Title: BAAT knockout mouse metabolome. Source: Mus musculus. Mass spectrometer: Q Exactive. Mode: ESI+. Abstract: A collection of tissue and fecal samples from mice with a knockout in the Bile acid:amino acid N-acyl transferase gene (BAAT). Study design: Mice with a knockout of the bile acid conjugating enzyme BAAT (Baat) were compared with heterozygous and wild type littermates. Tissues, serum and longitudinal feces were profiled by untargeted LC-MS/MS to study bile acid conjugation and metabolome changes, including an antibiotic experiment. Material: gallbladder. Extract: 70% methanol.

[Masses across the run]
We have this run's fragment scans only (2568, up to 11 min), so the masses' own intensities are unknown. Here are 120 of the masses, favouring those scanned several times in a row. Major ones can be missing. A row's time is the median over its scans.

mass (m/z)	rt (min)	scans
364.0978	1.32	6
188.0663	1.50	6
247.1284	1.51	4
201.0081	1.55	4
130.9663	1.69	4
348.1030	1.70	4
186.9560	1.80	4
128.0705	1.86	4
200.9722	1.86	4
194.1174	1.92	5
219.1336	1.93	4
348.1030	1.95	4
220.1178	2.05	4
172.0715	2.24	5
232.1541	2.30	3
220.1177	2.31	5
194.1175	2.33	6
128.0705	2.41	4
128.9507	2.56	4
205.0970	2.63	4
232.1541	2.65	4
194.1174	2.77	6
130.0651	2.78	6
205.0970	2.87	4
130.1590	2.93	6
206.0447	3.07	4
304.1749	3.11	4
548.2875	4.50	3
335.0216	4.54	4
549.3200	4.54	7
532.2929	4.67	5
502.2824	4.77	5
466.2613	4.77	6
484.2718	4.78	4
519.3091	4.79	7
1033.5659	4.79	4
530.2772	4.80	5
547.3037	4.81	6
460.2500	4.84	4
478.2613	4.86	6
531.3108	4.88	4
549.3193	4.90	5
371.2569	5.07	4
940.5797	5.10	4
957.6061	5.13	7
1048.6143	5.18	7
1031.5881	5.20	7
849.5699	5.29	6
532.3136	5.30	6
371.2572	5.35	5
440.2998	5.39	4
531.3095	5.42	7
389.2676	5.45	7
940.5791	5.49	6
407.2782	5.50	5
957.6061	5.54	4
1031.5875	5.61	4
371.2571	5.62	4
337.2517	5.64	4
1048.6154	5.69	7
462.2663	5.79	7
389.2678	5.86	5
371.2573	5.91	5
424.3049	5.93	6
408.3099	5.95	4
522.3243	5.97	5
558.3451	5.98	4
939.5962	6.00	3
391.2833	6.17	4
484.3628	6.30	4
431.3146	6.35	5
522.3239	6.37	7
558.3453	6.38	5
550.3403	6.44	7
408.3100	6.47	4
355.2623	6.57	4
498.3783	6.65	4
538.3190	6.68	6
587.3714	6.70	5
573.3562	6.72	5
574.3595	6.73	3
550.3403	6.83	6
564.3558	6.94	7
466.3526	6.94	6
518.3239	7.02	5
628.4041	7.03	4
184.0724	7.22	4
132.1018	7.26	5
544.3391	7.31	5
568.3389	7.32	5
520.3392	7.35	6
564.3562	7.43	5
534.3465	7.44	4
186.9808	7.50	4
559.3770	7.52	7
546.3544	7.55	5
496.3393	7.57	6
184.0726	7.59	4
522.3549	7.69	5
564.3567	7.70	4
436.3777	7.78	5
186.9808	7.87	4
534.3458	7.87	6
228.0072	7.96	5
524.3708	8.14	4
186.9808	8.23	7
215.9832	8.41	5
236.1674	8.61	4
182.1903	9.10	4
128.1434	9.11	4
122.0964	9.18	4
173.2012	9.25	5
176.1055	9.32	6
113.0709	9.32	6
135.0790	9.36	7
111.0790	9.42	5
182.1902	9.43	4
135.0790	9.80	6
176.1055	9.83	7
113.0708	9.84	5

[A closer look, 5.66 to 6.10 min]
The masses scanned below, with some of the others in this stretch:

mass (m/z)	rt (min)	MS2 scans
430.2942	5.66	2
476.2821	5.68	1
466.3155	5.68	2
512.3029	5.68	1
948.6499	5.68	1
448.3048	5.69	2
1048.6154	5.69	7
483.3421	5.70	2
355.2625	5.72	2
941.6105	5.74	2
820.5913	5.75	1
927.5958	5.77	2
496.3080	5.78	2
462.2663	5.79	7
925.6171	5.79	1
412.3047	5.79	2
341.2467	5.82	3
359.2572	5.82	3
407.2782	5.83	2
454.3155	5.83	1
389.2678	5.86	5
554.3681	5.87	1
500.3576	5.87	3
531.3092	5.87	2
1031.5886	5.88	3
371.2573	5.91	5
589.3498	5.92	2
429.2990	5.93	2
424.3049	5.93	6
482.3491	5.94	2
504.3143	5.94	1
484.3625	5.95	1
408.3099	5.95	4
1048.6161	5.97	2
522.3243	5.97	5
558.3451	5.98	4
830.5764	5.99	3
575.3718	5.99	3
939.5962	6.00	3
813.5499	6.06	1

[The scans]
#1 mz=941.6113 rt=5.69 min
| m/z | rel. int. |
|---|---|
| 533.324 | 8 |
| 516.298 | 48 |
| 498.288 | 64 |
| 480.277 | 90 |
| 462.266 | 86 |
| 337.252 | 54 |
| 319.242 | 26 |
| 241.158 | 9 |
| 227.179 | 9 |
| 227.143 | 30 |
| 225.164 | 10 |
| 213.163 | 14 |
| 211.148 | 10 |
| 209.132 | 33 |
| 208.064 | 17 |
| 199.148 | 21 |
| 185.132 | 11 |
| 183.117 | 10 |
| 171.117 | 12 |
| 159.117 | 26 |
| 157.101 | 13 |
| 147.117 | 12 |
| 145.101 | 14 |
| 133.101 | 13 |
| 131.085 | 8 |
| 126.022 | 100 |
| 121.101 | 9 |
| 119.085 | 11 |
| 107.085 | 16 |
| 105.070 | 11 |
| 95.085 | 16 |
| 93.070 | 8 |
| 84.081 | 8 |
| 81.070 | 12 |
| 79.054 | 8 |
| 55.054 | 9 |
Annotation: Best ion formula, uncertain: C54H89N2O7S2+. Another ion of the same compound would help confirm this. Estimated probability 0.78.
Peaks:
  m/z 498.288 C26H44NO6S+
  m/z 480.277 C26H42NO5S+
  m/z 462.266 C26H40NO4S+
  m/z 241.158 C17H21O+
  m/z 227.179 C17H23+
  m/z 227.143 C16H19O+
  m/z 225.164 C17H21+
  m/z 213.163 C16H21+
  m/z 211.148 C16H19+
  m/z 208.064 C7H14NO4S+
  m/z 199.148 C15H19+
  m/z 185.132 C14H17+
  m/z 183.117 C14H15+
  m/z 171.117 C13H15+
  m/z 159.117 C12H15+
  m/z 157.101 C12H13+
  m/z 147.117 C11H15+
  m/z 145.101 C11H13+
  m/z 131.085 C10H11+
  m/z 126.022 C2H8NO3S+
  m/z 121.101 C9H13+
  m/z 119.085 C9H11+
  m/z 107.085 C8H11+
  m/z 105.070 C8H9+
  m/z 95.085 C7H11+
  m/z 93.070 C7H9+
  m/z 84.081 C5H10N+
  m/z 81.070 C6H9+
  m/z 79.054 C6H7+
  m/z 55.054 C4H7+

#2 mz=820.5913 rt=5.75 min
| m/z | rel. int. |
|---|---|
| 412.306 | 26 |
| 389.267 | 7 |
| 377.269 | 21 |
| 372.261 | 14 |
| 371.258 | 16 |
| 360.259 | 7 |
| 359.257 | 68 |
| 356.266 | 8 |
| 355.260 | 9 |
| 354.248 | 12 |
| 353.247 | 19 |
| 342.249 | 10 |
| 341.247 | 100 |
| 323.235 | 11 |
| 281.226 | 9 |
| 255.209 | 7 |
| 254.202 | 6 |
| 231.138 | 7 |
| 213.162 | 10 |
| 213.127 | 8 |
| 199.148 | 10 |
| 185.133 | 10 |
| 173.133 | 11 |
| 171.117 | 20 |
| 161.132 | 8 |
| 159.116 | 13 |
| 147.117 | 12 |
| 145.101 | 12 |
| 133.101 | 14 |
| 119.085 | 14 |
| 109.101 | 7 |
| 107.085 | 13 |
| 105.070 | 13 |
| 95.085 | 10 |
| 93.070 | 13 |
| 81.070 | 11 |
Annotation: Low-mass fragments fit 171.117 C13H15+, 161.132 C12H17+, 159.116 C12H15+, 147.117 C11H15+, 145.101 C11H13+, 119.085 C9H11+, 109.101 C8H13+, 107.085 C8H11+, 105.070 C8H9+, 95.085 C7H11+, 93.070 C7H9+, 81.070 C6H9+.

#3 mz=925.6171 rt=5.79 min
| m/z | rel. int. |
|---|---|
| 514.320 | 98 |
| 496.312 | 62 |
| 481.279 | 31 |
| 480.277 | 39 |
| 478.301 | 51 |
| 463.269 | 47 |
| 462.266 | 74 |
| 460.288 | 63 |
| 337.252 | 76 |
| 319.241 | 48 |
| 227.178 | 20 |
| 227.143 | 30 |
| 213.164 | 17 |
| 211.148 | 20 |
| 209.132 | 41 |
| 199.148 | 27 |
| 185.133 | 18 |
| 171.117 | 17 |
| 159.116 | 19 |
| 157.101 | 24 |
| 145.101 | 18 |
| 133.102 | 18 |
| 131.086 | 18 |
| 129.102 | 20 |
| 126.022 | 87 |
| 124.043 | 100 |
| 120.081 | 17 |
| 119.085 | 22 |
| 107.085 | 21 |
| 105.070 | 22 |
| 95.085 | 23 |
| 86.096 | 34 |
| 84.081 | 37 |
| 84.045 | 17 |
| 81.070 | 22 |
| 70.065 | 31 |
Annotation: Low-mass fragments fit 171.117 C13H15+, 159.116 C12H15+, 157.101 C12H13+, 145.101 C11H13+, 131.086 C10H11+, 129.102 C6H13N2O+, 120.081 C8H10N+, 119.085 C9H11+, 107.085 C8H11+, 105.070 C8H9+, 95.085 C7H11+, 86.096 C5H12N+, 84.081 C5H10N+, 84.045 C4H6NO+, 81.070 C6H9+, 70.065 C4H8N+. Possible markers: 120.081 (phenylalanine immonium), 86.096 (leucine or isoleucine immonium), 84.081 (lysine or pipecolate immonium).

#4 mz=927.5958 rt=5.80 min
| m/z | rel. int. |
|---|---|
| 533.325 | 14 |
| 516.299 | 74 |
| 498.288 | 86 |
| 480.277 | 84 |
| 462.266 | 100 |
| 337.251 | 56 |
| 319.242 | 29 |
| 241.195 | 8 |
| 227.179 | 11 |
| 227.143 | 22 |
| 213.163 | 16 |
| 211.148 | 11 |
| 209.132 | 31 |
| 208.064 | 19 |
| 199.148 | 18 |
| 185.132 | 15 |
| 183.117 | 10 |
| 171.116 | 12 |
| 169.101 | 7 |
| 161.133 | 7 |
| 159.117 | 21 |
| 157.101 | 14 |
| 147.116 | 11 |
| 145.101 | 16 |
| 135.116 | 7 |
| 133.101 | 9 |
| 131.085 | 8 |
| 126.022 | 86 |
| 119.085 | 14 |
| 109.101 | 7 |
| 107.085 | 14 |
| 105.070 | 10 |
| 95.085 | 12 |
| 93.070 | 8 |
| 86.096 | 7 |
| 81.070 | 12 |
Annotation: Low-mass fragments fit 171.116 C13H15+, 169.101 C13H13+, 161.133 C12H17+, 159.117 C12H15+, 157.101 C12H13+, 147.116 C11H15+, 145.101 C11H13+, 135.116 C10H15+, 131.085 C10H11+, 119.085 C9H11+, 109.101 C8H13+, 107.085 C8H11+, 105.070 C8H9+, 95.085 C7H11+, 93.070 C7H9+, 86.096 C5H12N+, 81.070 C6H9+.

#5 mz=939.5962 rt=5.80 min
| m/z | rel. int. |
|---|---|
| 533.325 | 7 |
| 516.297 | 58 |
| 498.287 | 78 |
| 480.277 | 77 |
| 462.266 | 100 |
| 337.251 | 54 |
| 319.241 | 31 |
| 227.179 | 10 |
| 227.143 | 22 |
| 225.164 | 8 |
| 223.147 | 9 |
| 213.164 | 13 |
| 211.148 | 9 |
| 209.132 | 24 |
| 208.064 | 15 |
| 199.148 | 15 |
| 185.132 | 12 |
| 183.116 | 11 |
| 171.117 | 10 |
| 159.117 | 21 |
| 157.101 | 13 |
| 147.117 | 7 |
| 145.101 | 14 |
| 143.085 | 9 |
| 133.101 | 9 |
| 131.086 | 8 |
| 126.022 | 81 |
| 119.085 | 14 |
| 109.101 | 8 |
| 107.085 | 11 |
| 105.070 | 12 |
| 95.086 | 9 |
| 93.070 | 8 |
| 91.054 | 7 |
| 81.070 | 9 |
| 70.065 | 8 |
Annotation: Low-mass fragments fit 171.117 C13H15+, 159.117 C12H15+, 157.101 C12H13+, 147.117 C11H15+, 145.101 C11H13+, 143.085 C11H11+, 131.086 C10H11+, 119.085 C9H11+, 109.101 C8H13+, 107.085 C8H11+, 105.070 C8H9+, 95.086 C7H11+, 93.070 C7H9+, 91.054 C7H7+, 81.070 C6H9+, 70.065 C4H8N+.

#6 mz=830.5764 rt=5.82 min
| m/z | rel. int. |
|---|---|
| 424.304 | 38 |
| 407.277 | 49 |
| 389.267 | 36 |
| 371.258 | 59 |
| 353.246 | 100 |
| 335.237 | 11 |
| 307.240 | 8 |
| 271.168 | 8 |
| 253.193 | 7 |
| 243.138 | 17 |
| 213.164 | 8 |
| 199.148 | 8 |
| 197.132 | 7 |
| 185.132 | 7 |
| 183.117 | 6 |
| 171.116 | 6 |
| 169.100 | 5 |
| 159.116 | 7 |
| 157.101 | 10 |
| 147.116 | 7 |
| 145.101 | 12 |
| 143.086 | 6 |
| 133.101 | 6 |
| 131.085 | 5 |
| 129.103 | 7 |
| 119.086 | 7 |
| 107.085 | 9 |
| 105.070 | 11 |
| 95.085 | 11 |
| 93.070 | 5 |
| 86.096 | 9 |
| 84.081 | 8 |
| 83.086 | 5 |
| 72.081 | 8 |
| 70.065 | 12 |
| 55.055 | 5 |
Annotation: Tentatively 3-Dehydrocholic acid, CC(CCC(=O)O)C1CCC2C3C(O)CC4CC(=O)CCC4(C)C3CC(O)C12C or a related isomer (C24H38O5, [2M+NH4]+). Estimated probability 0.55. Class: Steroids and steroid derivatives. Another ion of the same compound would help confirm this.
Peaks:
  m/z 424.304 C24H42NO5+
  m/z 407.277 C24H39O5+
  m/z 389.267 C24H37O4+
  m/z 371.258 C24H35O3+
  m/z 353.246 C24H33O2+
  m/z 335.237 C24H31O+
  m/z 271.168 C18H23O2+
  m/z 243.138 C16H19O2+
  m/z 213.164 C16H21+
  m/z 199.148 C15H19+
  m/z 197.132 C15H17+
  m/z 185.132 C14H17+
  m/z 183.117 C14H15+
  m/z 171.116 C13H15+
  m/z 169.100 C13H13+
  m/z 159.116 C12H15+
  m/z 157.101 C12H13+
  m/z 147.116 C11H15+
  m/z 145.101 C11H13+
  m/z 143.086 C11H11+
  m/z 131.085 C10H11+
  m/z 119.086 C9H11+
  m/z 107.085 C8H11+
  m/z 105.070 C8H9+
  m/z 95.085 C7H11+
  m/z 93.070 C7H9+
  m/z 86.096 C5H12N+
  m/z 84.081 C5H10N+
  m/z 83.086 C6H11+
  m/z 72.081 C4H10N+
  m/z 70.065 C4H8N+
  m/z 55.055 C4H7+

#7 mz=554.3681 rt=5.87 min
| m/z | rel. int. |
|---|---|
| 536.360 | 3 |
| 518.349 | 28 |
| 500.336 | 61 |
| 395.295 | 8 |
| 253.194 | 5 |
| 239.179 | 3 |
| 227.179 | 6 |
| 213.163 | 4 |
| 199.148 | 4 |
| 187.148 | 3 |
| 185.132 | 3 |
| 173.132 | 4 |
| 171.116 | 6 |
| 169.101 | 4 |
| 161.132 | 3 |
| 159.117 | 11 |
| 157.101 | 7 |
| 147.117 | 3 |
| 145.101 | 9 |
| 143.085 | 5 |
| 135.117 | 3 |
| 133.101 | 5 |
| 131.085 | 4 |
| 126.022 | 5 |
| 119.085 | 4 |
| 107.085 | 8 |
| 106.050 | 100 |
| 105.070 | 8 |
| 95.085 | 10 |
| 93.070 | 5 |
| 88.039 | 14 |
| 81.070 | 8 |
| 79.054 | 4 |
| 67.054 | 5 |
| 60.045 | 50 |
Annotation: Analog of Ser-aMCA (CC(CCC(=O)NC(CO)C(=O)O)C1CCC2C3C(O)C(O)C4CC(O)CCC4(C)C3CCC12C); mass difference +58.0419, +C3H6O. Ion C30H52NO8+, neutral C30H51NO8. The formula is firmer than the structure.
Peaks:
  m/z 518.349 C30H48NO6+ loss of 2 H2O
  m/z 500.336 C30H46NO5+ loss of 3 H2O
  m/z 395.295 C27H39O2+
  m/z 239.179 C18H23+
  m/z 227.179 C17H23+
  m/z 213.163 C16H21+
  m/z 199.148 C15H19+
  m/z 185.132 C14H17+
  m/z 173.132 C13H17+
  m/z 161.132 C12H17+
  m/z 159.117 C12H15+
  m/z 157.101 C12H13+
  m/z 147.117 C11H15+
  m/z 145.101 C11H13+
  m/z 135.117 C10H15+
  m/z 131.085 C10H11+
  m/z 119.085 C9H11+
  m/z 107.085 C8H11+
  m/z 106.050 C3H8NO3+
  m/z 105.070 C8H9+
  m/z 95.085 C7H11+
  m/z 93.070 C7H9+
  m/z 88.039 C3H6NO2+
  m/z 81.070 C6H9+

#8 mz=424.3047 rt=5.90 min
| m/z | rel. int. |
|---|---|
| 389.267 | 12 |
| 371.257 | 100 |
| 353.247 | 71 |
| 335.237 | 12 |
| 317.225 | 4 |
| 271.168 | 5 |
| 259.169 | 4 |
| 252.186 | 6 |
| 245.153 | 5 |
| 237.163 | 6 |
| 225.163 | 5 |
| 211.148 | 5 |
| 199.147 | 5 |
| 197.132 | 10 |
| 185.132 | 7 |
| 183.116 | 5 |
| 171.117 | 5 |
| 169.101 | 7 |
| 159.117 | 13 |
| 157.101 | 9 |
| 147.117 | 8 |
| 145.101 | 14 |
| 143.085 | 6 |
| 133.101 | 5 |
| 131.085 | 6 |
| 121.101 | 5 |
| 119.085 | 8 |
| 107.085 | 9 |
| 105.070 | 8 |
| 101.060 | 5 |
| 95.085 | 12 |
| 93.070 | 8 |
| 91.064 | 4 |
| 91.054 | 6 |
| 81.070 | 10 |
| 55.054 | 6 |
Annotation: Elutes with scan 6, and together they fit one molecule, C24H38O5, as [2M+NH4]+ there and [M+NH4]+ here. Level 2: 3-Dehydrocholic acid | C24H38O5 | [M+NH4]+ | CC(CCC(=O)O)C1CCC2C3C(O)CC4CC(=O)CCC4(C)C3CC(O)C12C. (Lipids and lipid-like molecules > Steroids and steroid derivatives).
Peaks:
  m/z 371.257 C24H35O3+ loss of 2 H2O + NH3
  m/z 353.247 C24H33O2+
  m/z 335.237 C24H31O+
  m/z 225.163 C17H21+
  m/z 211.148 C16H19+
  m/z 199.147 C15H19+
  m/z 197.132 C15H17+
  m/z 185.132 C14H17+
  m/z 183.116 C14H15+
  m/z 171.117 C13H15+
  m/z 169.101 C13H13+
  m/z 159.117 C12H15+
  m/z 157.101 C12H13+
  m/z 147.117 C11H15+
  m/z 145.101 C11H13+
  m/z 143.085 C11H11+
  m/z 131.085 C10H11+
  m/z 121.101 C9H13+
  m/z 119.085 C9H11+
  m/z 107.085 C8H11+
  m/z 105.070 C8H9+
  m/z 101.060 C5H9O2+
  m/z 95.085 C7H11+
  m/z 93.070 C7H9+
  m/z 91.054 C7H7+
  m/z 81.070 C6H9+
  m/z 55.054 C4H7+

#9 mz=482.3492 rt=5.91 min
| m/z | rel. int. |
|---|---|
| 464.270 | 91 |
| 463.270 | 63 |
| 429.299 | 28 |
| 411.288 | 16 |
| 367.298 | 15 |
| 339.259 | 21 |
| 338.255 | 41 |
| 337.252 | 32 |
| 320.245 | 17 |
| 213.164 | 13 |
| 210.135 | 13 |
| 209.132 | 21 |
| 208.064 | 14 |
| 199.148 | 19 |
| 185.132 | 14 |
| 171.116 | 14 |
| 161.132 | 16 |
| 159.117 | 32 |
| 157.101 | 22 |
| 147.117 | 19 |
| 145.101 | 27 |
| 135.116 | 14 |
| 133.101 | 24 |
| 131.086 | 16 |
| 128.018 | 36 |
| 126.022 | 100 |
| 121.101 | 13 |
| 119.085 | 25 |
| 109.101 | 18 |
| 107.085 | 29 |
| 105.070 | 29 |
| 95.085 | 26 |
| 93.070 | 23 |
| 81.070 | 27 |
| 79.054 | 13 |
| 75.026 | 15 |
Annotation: Ion C27H48NO6+, likely [M+NH4]+ of C27H44O6; structure open. This scan alone may not settle the call. Estimated probability 0.71.
Peaks:
  m/z 429.299 C27H41O4+ loss of 2 H2O + NH3
  m/z 411.288 C27H39O3+
  m/z 367.298 C26H39O+
  m/z 337.252 C24H33O+
  m/z 213.164 C16H21+
  m/z 209.132 C16H17+
  m/z 199.148 C15H19+
  m/z 185.132 C14H17+
  m/z 171.116 C13H15+
  m/z 161.132 C12H17+
  m/z 159.117 C12H15+
  m/z 157.101 C12H13+
  m/z 147.117 C11H15+
  m/z 145.101 C11H13+
  m/z 135.116 C10H15+
  m/z 131.086 C10H11+
  m/z 121.101 C9H13+
  m/z 119.085 C9H11+
  m/z 109.101 C8H13+
  m/z 107.085 C8H11+
  m/z 105.070 C8H9+
  m/z 95.085 C7H11+
  m/z 93.070 C7H9+
  m/z 81.070 C6H9+
  m/z 79.054 C6H7+

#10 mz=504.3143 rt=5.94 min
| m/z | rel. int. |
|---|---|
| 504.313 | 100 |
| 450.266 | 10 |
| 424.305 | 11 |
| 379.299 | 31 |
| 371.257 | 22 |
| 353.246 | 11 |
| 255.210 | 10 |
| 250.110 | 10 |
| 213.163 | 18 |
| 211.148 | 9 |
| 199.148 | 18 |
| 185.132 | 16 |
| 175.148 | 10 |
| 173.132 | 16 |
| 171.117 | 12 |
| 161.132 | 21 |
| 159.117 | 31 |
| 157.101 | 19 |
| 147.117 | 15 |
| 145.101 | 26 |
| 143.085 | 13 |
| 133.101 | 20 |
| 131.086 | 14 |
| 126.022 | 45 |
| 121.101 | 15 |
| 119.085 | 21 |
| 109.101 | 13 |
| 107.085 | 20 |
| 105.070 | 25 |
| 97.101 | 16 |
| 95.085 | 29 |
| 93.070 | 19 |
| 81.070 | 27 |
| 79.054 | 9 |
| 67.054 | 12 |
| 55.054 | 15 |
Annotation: Best ion formula, uncertain: C29H46NO4S+. Another ion of the same compound would help confirm this. Estimated probability 0.84.
Peaks:
  m/z 504.313 precursor
  m/z 450.266 C25H40NO4S+ loss of C4H6
  m/z 379.299 C27H39O+
  m/z 371.257 C24H35O3+
  m/z 353.246 C24H33O2+
  m/z 255.210 C19H27+
  m/z 250.110 C10H20NO4S+
  m/z 213.163 C16H21+
  m/z 211.148 C16H19+
  m/z 199.148 C15H19+
  m/z 185.132 C14H17+
  m/z 175.148 C13H19+
  m/z 173.132 C13H17+
  m/z 171.117 C13H15+
  m/z 161.132 C12H17+
  m/z 159.117 C12H15+
  m/z 157.101 C12H13+
  m/z 147.117 C11H15+
  m/z 145.101 C11H13+
  m/z 143.085 C11H11+
  m/z 131.086 C10H11+
  m/z 126.022 C2H8NO3S+
  m/z 121.101 C9H13+
  m/z 119.085 C9H11+
  m/z 109.101 C8H13+
  m/z 107.085 C8H11+
  m/z 105.070 C8H9+
  m/z 97.101 C7H13+
  m/z 95.085 C7H11+
  m/z 93.070 C7H9+
  m/z 81.070 C6H9+
  m/z 79.054 C6H7+
  m/z 67.054 C5H7+
  m/z 55.054 C4H7+

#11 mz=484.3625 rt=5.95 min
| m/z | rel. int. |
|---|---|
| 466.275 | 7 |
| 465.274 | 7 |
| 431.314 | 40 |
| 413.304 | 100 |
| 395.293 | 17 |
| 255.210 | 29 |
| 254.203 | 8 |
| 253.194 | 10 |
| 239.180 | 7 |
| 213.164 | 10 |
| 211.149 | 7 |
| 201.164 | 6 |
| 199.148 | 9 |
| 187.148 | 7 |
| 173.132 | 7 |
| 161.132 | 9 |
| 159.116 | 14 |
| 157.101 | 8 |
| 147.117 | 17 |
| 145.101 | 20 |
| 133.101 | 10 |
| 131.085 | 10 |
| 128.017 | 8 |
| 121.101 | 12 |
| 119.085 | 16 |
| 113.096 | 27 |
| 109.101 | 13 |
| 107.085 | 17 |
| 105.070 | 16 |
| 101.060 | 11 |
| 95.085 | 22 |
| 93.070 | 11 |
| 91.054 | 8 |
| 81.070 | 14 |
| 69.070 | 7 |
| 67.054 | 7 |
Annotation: Ion C27H50NO6+, likely [M+NH4]+ of C27H46O6; structure open. Estimated probability 0.94. Class: Steroids and steroid derivatives.
Peaks:
  m/z 431.314 C27H43O4+ loss of 2 H2O + NH3
  m/z 413.304 C27H41O3+
  m/z 395.293 C27H39O2+
  m/z 255.210 C19H27+
  m/z 253.194 C19H25+
  m/z 213.164 C16H21+
  m/z 211.149 C16H19+
  m/z 201.164 C15H21+
  m/z 199.148 C15H19+
  m/z 187.148 C14H19+
  m/z 173.132 C13H17+
  m/z 161.132 C12H17+
  m/z 159.116 C12H15+
  m/z 157.101 C12H13+
  m/z 147.117 C11H15+
  m/z 145.101 C11H13+
  m/z 131.085 C10H11+
  m/z 121.101 C9H13+
  m/z 119.085 C9H11+
  m/z 113.096 C7H13O+
  m/z 109.101 C8H13+
  m/z 107.085 C8H11+
  m/z 105.070 C8H9+
  m/z 101.060 C5H9O2+
  m/z 95.085 C7H11+
  m/z 93.070 C7H9+
  m/z 91.054 C7H7+
  m/z 81.070 C6H9+
  m/z 69.070 C5H9+
  m/z 67.054 C5H7+
Possible structures for C27H46O6 [M+NH4]+ (probability):
  CC(CCC(O)C(C)C(=O)O)C1CCC2C3C(O)CC4CC(O)CCC4(C)C3CC(O)C12C (0.09)
  CC(CCCC(CO)C(=O)O)C1CCC2C3C(O)CC4CC(O)CCC4(C)C3CC(O)C12C (0.08)
  CC(CCCC(C)C1CCC2C3C(O)CC4CC(O)CC(O)C4(C)C3CC(O)C12C)C(=O)O (0.03)
  none of these (0.80)

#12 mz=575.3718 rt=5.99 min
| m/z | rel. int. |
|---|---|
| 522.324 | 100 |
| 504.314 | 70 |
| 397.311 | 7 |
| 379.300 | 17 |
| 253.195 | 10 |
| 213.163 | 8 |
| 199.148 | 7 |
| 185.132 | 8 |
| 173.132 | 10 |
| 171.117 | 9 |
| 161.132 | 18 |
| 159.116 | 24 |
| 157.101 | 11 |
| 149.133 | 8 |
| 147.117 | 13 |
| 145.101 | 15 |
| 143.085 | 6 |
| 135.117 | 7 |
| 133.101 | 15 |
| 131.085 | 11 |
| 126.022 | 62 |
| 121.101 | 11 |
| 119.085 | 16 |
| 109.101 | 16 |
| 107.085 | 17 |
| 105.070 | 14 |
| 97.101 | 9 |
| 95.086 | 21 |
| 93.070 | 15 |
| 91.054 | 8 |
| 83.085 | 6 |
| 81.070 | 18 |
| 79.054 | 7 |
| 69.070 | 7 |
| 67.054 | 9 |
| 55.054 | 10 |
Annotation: Tentatively CC(CCCC(C)C1CCC2C3C(O)CC4CC(O)CCC4(C)C3CC(O)C12C)C(=O)NCCS(=O)(=O)O or a related isomer (C29H51NO7S, [M+NH4]+). Estimated probability 0.53. Class: Steroids and steroid derivatives.
Peaks:
  m/z 522.324 C29H48NO5S+ loss of 2 H2O + NH3
  m/z 504.314 C29H46NO4S+
  m/z 397.311 C27H41O2+
  m/z 253.195 C19H25+
  m/z 213.163 C16H21+
  m/z 199.148 C15H19+
  m/z 185.132 C14H17+
  m/z 173.132 C13H17+
  m/z 171.117 C13H15+
  m/z 161.132 C12H17+
  m/z 159.116 C12H15+
  m/z 157.101 C12H13+
  m/z 149.133 C11H17+
  m/z 147.117 C11H15+
  m/z 145.101 C11H13+
  m/z 143.085 C11H11+
  m/z 135.117 C10H15+
  m/z 131.085 C10H11+
  m/z 126.022 C2H8NO3S+
  m/z 121.101 C9H13+
  m/z 119.085 C9H11+
  m/z 109.101 C8H13+
  m/z 107.085 C8H11+
  m/z 105.070 C8H9+
  m/z 97.101 C7H13+
  m/z 95.086 C7H11+
  m/z 93.070 C7H9+
  m/z 91.054 C7H7+
  m/z 83.085 C6H11+
  m/z 81.070 C6H9+
  m/z 79.054 C6H7+
  m/z 69.070 C5H9+
  m/z 67.054 C5H7+
  m/z 55.054 C4H7+
Possible structures for C29H51NO7S [M+NH4]+ (probability):
  CC(CCCC(C)C1CCC2C3C(O)CC4CC(O)CCC4(C)C3CC(O)C12C)C(=O)NCCS(=O)(=O)O (0.27)
  CC(CCCC(C)C1CCC2C3C(O)CC4CC(O)CC(O)C4(C)C3CCC12C)C(=O)NCCS(=O)(=O)O (0.03)
  none of these (0.70)

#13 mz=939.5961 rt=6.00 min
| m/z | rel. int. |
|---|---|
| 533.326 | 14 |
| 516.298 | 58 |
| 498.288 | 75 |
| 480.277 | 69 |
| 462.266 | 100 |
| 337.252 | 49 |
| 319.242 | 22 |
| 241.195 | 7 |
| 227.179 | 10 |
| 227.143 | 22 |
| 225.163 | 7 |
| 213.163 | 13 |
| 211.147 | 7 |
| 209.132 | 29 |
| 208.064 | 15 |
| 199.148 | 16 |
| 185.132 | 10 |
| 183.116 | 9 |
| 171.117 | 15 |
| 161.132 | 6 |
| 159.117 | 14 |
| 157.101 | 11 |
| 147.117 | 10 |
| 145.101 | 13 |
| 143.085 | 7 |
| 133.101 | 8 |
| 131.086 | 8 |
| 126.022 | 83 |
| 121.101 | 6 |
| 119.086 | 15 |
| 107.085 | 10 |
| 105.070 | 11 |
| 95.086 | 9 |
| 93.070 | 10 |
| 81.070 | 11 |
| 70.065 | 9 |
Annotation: Low-mass fragments fit 171.117 C13H15+, 161.132 C12H17+, 159.117 C12H15+, 157.101 C12H13+, 147.117 C11H15+, 145.101 C11H13+, 143.085 C11H11+, 131.086 C10H11+, 121.101 C9H13+, 119.086 C9H11+, 107.085 C8H11+, 105.070 C8H9+, 95.086 C7H11+, 93.070 C7H9+, 81.070 C6H9+, 70.065 C4H8N+.

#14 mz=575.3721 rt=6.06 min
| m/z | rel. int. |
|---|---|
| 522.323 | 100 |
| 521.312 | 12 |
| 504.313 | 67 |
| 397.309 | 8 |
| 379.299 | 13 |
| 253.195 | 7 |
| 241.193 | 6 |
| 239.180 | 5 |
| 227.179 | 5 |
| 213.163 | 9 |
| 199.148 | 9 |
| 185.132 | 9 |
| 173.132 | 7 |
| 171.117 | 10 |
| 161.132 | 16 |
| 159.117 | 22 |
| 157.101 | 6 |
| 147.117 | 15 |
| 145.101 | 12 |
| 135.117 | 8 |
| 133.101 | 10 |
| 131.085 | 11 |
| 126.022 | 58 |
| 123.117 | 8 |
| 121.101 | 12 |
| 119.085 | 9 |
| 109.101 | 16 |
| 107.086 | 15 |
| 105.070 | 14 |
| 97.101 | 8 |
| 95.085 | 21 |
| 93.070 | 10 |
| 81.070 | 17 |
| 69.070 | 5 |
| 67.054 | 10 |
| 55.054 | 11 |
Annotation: Tentatively CC(CCCC(C)C1CCC2C3C(O)CC4CC(O)CCC4(C)C3CC(O)C12C)C(=O)NCCS(=O)(=O)O or a related isomer (C29H51NO7S, [M+NH4]+). Estimated probability 0.52. Class: Steroids and steroid derivatives.
Peaks:
  m/z 522.323 C29H48NO5S+ loss of 2 H2O + NH3
  m/z 504.313 C29H46NO4S+
  m/z 397.309 C27H41O2+
  m/z 253.195 C19H25+
  m/z 239.180 C18H23+
  m/z 227.179 C17H23+
  m/z 213.163 C16H21+
  m/z 199.148 C15H19+
  m/z 185.132 C14H17+
  m/z 173.132 C13H17+
  m/z 171.117 C13H15+
  m/z 161.132 C12H17+
  m/z 159.117 C12H15+
  m/z 157.101 C12H13+
  m/z 147.117 C11H15+
  m/z 145.101 C11H13+
  m/z 135.117 C10H15+
  m/z 131.085 C10H11+
  m/z 126.022 C2H8NO3S+
  m/z 123.117 C9H15+
  m/z 121.101 C9H13+
  m/z 119.085 C9H11+
  m/z 109.101 C8H13+
  m/z 107.086 C8H11+
  m/z 105.070 C8H9+
  m/z 97.101 C7H13+
  m/z 95.085 C7H11+
  m/z 93.070 C7H9+
  m/z 81.070 C6H9+
  m/z 69.070 C5H9+
  m/z 67.054 C5H7+
  m/z 55.054 C4H7+
Possible structures for C29H51NO7S [M+NH4]+ (probability):
  CC(CCCC(C)C1CCC2C3C(O)CC4CC(O)CCC4(C)C3CC(O)C12C)C(=O)NCCS(=O)(=O)O (0.27)
  CC(CCCC(C)C1CCC2C3C(O)CC4CC(O)CC(O)C4(C)C3CCC12C)C(=O)NCCS(=O)(=O)O (0.03)
  none of these (0.70)

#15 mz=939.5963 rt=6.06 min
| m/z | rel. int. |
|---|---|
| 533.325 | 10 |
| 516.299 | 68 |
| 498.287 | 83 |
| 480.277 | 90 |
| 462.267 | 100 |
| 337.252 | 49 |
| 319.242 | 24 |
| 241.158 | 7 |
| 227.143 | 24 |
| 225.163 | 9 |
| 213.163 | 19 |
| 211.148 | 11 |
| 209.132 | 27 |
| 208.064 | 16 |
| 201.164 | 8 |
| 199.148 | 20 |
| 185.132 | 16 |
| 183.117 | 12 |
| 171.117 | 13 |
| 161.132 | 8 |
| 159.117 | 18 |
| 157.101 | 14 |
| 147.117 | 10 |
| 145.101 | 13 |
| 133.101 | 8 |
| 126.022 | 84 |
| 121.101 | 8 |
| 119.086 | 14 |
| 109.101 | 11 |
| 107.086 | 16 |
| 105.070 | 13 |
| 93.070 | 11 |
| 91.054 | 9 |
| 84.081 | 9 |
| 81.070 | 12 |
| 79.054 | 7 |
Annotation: Low-mass fragments fit 171.117 C13H15+, 161.132 C12H17+, 159.117 C12H15+, 157.101 C12H13+, 147.117 C11H15+, 145.101 C11H13+, 121.101 C9H13+, 119.086 C9H11+, 109.101 C8H13+, 107.086 C8H11+, 105.070 C8H9+, 93.070 C7H9+, 91.054 C7H7+, 84.081 C5H10N+, 81.070 C6H9+, 79.054 C6H7+.

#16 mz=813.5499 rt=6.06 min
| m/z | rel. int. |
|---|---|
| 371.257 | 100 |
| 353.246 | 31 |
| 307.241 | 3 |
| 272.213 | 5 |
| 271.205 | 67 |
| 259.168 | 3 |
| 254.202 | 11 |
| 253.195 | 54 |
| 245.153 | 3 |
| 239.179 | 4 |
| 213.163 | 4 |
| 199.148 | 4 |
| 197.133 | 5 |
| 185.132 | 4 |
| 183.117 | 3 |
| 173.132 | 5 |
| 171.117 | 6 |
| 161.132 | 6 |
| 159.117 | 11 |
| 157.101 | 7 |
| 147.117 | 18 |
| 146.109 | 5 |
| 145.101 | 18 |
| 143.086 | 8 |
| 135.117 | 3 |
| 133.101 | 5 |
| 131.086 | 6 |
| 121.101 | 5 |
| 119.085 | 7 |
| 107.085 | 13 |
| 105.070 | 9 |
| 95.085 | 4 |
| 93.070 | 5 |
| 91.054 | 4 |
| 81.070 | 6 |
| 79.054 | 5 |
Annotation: This mass peaks at the same time as that of scan 6, and together they fit one molecule, C24H38O5, as [2M+NH4]+ there and [2M+H]+ here. So this ion is probably C48H77O10+.
Peaks:
  m/z 371.257 C24H35O3+
  m/z 353.246 C24H33O2+
  m/z 271.205 C19H27O+
  m/z 254.202 C19H26+•
  m/z 253.195 C19H25+
  m/z 199.148 C15H19+
  m/z 197.133 C15H17+
  m/z 173.132 C13H17+
  m/z 171.117 C13H15+
  m/z 161.132 C12H17+
  m/z 159.117 C12H15+
  m/z 157.101 C12H13+
  m/z 147.117 C11H15+
  m/z 145.101 C11H13+
  m/z 143.086 C11H11+
  m/z 131.086 C10H11+
  m/z 121.101 C9H13+
  m/z 119.085 C9H11+
  m/z 107.085 C8H11+
  m/z 105.070 C8H9+
  m/z 93.070 C7H9+
  m/z 81.070 C6H9+
  m/z 79.054 C6H7+

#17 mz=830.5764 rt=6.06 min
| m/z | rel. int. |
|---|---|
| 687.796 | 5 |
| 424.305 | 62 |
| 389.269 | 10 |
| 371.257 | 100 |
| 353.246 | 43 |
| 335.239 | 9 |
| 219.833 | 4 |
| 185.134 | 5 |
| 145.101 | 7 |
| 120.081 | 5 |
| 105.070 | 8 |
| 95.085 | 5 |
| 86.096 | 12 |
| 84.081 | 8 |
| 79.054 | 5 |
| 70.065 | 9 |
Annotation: Elutes with scan 8, and the two masses fit one molecule, C24H38O5, as [M+NH4]+ there and [2M+NH4]+ here. Likely 3-Dehydrocholic acid, CC(CCC(=O)O)C1CCC2C3C(O)CC4CC(=O)CCC4(C)C3CC(O)C12C or a close isomer (C24H38O5, [2M+NH4]+). Estimated probability 0.78. Class: Steroids and steroid derivatives. Another ion of the same compound would help confirm this.
Peaks:
  m/z 424.305 C24H42NO5+
  m/z 389.269 C24H37O4+
  m/z 371.257 C24H35O3+
  m/z 353.246 C24H33O2+
  m/z 145.101 C11H13+
  m/z 120.081 C8H10N+
  m/z 105.070 C8H9+
  m/z 95.085 C7H11+
  m/z 86.096 C5H12N+
  m/z 84.081 C5H10N+
  m/z 79.054 C6H7+
  m/z 70.065 C4H8N+

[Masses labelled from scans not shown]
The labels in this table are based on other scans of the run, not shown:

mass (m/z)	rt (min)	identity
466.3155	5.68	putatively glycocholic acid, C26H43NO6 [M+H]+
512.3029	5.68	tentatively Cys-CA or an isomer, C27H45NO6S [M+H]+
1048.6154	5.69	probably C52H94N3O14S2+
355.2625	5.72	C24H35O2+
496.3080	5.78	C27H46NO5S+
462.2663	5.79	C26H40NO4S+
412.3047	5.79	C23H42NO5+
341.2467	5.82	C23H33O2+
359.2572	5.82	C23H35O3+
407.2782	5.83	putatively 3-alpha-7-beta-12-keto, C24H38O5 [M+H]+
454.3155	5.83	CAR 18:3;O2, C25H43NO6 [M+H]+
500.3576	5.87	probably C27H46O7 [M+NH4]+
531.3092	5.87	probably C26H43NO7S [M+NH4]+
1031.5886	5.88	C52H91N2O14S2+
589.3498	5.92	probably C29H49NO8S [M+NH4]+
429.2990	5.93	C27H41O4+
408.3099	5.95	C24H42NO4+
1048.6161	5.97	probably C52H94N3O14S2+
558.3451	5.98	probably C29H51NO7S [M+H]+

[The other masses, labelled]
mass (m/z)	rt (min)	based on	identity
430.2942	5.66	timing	probably [M+H-2H2O]+ of the molecule that gives 466.3155 (putatively glycocholic acid)
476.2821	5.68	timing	probably [M+H-2H2O]+ of the molecule that gives 512.3029 (tentatively Cys-CA or an isomer)
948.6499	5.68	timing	probably [2M+NH4]+ of the molecule that gives 466.3155 (putatively glycocholic acid)
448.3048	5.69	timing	probably [M+H-H2O]+ of the molecule that gives 466.3155 (putatively glycocholic acid)
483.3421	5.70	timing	probably [M+NH4]+ of the molecule that gives 466.3155 (putatively glycocholic acid)
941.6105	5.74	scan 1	tentatively C54H89N2O7S2+
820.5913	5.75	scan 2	unassigned
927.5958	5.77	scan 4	unassigned
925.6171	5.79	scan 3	unassigned
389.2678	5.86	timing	probably [M+H-H2O]+ of the molecule that gives 424.3049 (putatively 3-Dehydrocholic acid)
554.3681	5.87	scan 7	C30H52NO8+
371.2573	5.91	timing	probably [M+H-2H2O]+ of the molecule that gives 424.3049 (putatively 3-Dehydrocholic acid)
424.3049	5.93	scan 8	putatively 3-Dehydrocholic acid, C24H38O5 [M+NH4]+
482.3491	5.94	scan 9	probably C27H44O6 [M+NH4]+
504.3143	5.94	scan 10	tentatively C29H46NO4S+
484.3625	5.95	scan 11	probably C27H46O6 [M+NH4]+
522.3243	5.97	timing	probably [M+H-2H2O]+ of the molecule that gives 558.3451 (C29H51NO7S)
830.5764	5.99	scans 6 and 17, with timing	probably [2M+NH4]+ of the molecule that gives 424.3049 (putatively 3-Dehydrocholic acid)
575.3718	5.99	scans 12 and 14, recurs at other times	tentatively CC(CCCC(C)C1CCC2C3C(O)CC4CC(O)CCC4(C)C3CC(O)C12C)C(=O)NCCS(=O)(=O)O or an isomer, C29H51NO7S [M+NH4]+ (perhaps background, or a peak's tail)
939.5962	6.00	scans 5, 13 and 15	unassigned
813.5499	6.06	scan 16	tentatively C48H77O10+

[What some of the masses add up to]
- At 5.68 min, 5 masses probably come from one molecule, putatively glycocholic acid (C26H43NO6): 466.3155 [M+H]+, 483.3421 [M+NH4]+, 448.3048 [M+H-H2O]+, 430.2942 [M+H-2H2O]+ and 948.6499 [2M+NH4]+.
- At 5.68 min, 2 masses probably come from one molecule, tentatively Cys-CA or an isomer (C27H45NO6S): 512.3029 [M+H]+ and 476.2821 [M+H-2H2O]+.
- At 5.93 min, 4 masses probably come from one molecule, putatively 3-Dehydrocholic acid (C24H38O5): 424.3049 [M+NH4]+, 389.2678 [M+H-H2O]+, 371.2573 [M+H-2H2O]+ and 830.5764 [2M+NH4]+.
- At 5.98 min, 2 masses probably come from one molecule, C29H51NO7S: 558.3451 [M+H]+ and 522.3243 [M+H-2H2O]+.